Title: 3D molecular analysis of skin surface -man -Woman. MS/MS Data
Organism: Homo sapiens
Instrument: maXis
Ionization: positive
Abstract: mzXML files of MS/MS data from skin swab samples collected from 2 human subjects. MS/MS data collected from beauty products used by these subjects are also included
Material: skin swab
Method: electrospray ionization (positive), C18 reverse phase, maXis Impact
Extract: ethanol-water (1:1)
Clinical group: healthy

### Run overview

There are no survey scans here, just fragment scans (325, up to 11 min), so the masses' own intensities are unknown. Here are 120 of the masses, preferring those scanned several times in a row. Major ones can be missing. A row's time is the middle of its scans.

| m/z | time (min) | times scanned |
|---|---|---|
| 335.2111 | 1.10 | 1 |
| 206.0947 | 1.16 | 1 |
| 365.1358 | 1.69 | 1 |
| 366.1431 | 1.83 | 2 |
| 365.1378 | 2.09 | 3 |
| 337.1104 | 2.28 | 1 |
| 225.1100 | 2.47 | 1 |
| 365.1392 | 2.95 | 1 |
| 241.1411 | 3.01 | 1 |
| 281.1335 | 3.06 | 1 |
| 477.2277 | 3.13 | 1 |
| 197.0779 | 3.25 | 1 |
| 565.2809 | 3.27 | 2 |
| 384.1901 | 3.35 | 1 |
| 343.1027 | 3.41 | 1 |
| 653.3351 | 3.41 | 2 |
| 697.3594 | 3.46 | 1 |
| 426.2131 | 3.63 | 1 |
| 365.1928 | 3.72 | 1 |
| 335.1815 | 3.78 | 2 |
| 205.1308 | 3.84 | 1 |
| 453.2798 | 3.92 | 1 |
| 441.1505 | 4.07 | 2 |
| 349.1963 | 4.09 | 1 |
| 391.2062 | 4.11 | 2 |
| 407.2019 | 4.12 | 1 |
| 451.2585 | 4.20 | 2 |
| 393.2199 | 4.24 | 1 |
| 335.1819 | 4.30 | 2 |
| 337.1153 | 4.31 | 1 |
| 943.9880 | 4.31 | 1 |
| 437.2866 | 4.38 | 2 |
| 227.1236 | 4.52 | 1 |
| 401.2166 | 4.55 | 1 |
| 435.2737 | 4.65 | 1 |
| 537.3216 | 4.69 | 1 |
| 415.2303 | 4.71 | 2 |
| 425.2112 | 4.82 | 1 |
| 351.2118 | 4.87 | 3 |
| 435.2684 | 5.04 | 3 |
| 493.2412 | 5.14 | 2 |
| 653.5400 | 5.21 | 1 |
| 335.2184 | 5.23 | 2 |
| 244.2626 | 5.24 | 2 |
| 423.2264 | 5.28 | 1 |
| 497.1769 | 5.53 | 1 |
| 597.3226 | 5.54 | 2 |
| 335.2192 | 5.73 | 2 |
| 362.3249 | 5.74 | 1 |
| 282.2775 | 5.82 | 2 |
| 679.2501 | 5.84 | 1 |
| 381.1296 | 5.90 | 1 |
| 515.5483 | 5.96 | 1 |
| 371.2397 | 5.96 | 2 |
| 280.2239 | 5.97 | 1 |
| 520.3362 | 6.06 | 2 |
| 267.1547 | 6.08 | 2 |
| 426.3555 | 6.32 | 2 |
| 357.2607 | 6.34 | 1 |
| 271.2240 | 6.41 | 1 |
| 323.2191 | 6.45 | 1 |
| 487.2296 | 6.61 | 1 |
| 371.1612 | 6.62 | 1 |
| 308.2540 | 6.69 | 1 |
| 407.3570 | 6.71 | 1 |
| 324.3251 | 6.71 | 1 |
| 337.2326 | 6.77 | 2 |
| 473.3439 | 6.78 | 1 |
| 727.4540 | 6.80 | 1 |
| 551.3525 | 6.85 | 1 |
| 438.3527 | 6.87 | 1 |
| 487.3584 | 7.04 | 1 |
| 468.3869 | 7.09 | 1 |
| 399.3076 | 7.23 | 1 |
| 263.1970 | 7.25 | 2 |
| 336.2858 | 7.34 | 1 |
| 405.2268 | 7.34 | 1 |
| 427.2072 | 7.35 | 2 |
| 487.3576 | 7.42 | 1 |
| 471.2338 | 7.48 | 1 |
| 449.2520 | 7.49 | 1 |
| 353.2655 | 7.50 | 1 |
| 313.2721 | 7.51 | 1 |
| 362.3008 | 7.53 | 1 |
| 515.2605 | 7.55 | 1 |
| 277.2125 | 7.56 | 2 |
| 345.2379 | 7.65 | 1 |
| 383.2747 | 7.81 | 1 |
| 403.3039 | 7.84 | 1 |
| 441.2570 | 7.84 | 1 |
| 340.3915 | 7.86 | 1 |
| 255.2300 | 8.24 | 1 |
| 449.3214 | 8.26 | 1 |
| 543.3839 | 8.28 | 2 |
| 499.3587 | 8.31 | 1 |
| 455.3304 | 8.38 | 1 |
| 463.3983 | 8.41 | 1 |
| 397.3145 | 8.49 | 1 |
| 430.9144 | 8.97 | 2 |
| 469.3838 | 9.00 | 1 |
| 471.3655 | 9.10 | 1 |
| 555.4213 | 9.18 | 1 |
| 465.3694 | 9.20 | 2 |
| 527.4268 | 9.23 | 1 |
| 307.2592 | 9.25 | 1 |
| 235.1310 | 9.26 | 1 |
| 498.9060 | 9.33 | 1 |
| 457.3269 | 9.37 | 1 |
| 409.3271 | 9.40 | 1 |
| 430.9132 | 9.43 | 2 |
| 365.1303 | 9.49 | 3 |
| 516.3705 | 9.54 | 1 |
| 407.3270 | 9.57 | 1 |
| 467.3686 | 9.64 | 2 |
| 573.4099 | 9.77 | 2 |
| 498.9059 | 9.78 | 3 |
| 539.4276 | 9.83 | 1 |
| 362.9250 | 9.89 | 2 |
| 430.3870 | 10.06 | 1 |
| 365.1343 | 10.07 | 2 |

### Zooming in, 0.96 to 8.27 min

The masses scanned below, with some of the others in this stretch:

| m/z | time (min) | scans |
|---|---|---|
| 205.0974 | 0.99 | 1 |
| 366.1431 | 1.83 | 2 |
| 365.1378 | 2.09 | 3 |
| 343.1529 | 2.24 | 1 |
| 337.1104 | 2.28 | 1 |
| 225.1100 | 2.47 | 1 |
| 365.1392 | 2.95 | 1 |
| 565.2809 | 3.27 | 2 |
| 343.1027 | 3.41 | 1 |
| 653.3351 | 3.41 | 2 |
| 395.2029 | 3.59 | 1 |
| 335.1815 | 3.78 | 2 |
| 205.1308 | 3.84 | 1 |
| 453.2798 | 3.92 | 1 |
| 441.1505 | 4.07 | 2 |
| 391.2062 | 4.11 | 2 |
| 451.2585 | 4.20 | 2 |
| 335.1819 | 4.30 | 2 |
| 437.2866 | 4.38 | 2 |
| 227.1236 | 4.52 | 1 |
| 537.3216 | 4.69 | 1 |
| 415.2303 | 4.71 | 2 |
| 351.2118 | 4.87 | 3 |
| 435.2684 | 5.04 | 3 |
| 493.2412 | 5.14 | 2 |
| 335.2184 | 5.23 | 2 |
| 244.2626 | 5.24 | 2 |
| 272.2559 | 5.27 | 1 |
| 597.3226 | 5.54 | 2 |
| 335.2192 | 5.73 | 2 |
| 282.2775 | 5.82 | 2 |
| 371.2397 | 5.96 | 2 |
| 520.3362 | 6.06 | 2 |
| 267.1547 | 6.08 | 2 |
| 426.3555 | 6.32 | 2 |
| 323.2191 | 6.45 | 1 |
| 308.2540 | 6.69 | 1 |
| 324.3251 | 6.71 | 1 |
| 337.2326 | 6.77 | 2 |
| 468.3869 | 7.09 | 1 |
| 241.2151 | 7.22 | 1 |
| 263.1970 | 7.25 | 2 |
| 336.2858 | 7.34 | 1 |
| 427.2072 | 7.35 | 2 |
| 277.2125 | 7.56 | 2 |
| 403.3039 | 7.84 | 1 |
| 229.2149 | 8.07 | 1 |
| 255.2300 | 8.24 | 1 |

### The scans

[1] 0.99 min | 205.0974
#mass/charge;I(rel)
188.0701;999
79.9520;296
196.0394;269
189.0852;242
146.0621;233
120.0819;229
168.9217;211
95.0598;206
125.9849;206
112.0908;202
Ion formula C11H13N2O2+; adduct and structure open. Some main peaks are unassigned, so the spectrum may be mixed.

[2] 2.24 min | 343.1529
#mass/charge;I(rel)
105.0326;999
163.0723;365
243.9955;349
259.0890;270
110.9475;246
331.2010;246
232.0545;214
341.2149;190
Tentatively Di(propylene glycol) dibenzoate, CC(COCC(C)OC(=O)c1ccccc1)OC(=O)c1ccccc1 (C20H22O5, [M+H]+). Some main peaks are unassigned, so the spectrum may be mixed.

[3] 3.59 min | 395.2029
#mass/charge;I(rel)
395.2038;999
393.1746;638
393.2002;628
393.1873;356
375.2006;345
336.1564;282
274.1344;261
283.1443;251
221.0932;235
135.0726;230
Ion formula probably C19H32NaO7+. Another ion of the same compound would help confirm this. Some main peaks are unassigned, so the spectrum may be mixed.

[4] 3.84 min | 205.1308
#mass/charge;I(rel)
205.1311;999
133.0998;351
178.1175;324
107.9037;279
Ion formula C10H18N2NaO+; adduct and structure open. Another ion of the same compound would help confirm this.

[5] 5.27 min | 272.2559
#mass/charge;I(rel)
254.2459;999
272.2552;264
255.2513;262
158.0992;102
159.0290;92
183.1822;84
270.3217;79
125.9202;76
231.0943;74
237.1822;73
Ion formula C16H34NO2+; adduct and structure open. This scan alone may not settle the call. (p = 0.91).
Assigned peaks: 254.2459: C16H32NO+ (H2O lost); 272.2552: precursor

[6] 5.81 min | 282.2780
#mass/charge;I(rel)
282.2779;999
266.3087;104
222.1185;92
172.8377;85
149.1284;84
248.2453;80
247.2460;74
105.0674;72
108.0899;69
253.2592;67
Ion formula probably C18H36NO+. This scan alone may not settle the call.

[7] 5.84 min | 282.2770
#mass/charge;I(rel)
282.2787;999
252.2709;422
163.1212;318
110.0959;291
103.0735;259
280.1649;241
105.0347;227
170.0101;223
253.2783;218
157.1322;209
Ion formula probably C18H36NO+. This scan alone may not settle the call. Some main peaks are unassigned, so the spectrum may be mixed.

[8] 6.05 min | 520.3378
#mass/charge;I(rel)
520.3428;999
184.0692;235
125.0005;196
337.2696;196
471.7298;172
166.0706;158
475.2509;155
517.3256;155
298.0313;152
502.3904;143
Ion formula probably C26H51NO7P+. This scan alone may not settle the call.

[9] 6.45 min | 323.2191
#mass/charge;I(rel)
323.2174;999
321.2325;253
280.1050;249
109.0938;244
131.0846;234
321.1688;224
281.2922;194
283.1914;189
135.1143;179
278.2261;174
Ion formula probably C17H32NaO4+. Another ion of the same compound would help confirm this.

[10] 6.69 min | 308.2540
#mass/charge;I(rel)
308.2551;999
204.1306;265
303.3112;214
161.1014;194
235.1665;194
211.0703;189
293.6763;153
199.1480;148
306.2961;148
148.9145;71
Ion formula probably C17H35NNaO2+. Another ion of the same compound would help confirm this.

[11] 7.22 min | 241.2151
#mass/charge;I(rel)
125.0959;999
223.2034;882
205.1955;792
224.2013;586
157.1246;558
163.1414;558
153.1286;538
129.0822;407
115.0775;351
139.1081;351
Ion formula probably C15H29O2+. Some main peaks are unassigned, so the spectrum may be mixed.

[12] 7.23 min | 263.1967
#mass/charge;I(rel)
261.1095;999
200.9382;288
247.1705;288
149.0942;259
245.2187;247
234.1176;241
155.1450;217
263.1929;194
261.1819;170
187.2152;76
Ion formula probably C15H28NaO2+. Another ion of the same compound would help confirm this. Some main peaks are unassigned, so the spectrum may be mixed.

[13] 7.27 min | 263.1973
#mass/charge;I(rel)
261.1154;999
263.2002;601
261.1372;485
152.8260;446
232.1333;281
Ion formula probably C15H28NaO2+. Another ion of the same compound would help confirm this.

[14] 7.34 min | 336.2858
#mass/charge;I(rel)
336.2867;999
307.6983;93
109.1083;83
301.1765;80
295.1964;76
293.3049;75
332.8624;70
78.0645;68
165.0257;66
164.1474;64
Ion formula probably C19H39NNaO2+. Another ion of the same compound would help confirm this.

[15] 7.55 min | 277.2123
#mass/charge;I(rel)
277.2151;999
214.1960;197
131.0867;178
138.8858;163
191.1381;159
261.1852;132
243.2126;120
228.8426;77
Ion formula probably C16H30NaO2+. Another ion of the same compound would help confirm this.

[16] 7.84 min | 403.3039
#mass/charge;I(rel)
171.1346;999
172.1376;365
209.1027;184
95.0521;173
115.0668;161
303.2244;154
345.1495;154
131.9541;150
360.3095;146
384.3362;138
Ion formula probably C22H43O6+. Another ion of the same compound would help confirm this. Some main peaks are unassigned, so the spectrum may be mixed.

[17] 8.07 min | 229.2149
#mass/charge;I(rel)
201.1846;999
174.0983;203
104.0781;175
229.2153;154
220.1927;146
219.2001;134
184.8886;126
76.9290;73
Ion formula probably C14H29O2+. (p = 0.69).
Assigned peaks: 201.1846: C12H25O2+ (C2H4 lost); 229.2153: precursor
Possible structures for C14H28O2 [M+H]+ (probability): Ethyl dodecanoate, CCCCCCCCCCCC(=O)OCC, p=49%; something else, p=51%

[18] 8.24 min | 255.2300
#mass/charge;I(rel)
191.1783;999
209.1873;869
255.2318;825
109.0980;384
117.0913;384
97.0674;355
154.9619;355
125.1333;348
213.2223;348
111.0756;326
A weak lead: FA 14:1 ethyl ester, C16H30O2, [M+H]+. Some main peaks are unassigned, so the spectrum may be mixed.

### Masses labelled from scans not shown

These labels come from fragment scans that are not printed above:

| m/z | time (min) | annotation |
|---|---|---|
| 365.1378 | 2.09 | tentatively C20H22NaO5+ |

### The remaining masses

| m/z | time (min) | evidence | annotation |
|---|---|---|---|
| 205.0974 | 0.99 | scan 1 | probably C11H13N2O2+ (the spectrum may be mixed) |
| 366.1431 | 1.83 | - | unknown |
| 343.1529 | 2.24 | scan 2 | tentatively Di(propylene glycol) dibenzoate, C20H22O5 [M+H]+ (the spectrum may be mixed), usually a lab contaminant |
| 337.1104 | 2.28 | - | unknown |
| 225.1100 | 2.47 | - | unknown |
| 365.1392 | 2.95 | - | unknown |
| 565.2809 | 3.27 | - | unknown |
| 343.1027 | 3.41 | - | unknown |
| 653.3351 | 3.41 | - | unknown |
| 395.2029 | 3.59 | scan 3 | tentatively C19H32NaO7+ (the spectrum may be mixed) |
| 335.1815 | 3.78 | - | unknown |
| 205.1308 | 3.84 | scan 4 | probably C10H18N2NaO+ |
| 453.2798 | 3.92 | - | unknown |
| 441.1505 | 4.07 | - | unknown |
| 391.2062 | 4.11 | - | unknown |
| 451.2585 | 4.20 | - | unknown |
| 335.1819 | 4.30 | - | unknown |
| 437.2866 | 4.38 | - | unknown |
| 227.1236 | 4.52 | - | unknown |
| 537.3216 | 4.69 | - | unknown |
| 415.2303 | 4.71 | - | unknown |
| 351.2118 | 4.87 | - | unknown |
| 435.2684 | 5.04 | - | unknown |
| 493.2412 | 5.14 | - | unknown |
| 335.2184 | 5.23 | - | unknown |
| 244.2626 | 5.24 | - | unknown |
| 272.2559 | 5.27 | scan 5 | probably C16H34NO2+ |
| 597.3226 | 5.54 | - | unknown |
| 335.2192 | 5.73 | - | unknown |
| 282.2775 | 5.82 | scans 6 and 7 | tentatively C18H36NO+ |
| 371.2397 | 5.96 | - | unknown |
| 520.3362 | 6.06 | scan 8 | tentatively C26H51NO7P+ |
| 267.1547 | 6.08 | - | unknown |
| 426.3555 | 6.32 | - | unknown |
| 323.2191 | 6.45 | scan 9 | tentatively C17H32NaO4+ |
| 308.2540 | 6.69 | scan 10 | tentatively C17H35NNaO2+ |
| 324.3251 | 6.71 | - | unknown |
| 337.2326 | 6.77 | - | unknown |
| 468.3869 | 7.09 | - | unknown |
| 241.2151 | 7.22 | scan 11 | tentatively C15H29O2+ (the spectrum may be mixed) |
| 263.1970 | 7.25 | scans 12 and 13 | tentatively C15H28NaO2+ (the spectrum may be mixed) |
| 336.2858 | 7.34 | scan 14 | tentatively C19H39NNaO2+ |
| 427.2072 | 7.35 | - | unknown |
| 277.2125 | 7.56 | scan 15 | tentatively C16H30NaO2+ |
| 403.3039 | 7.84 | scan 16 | tentatively C22H43O6+ (the spectrum may be mixed) |
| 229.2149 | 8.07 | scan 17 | tentatively C14H29O2+ |
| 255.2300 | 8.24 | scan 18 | tentatively FA 14:1 ethyl ester, C16H30O2 [M+H]+ (the spectrum may be mixed) |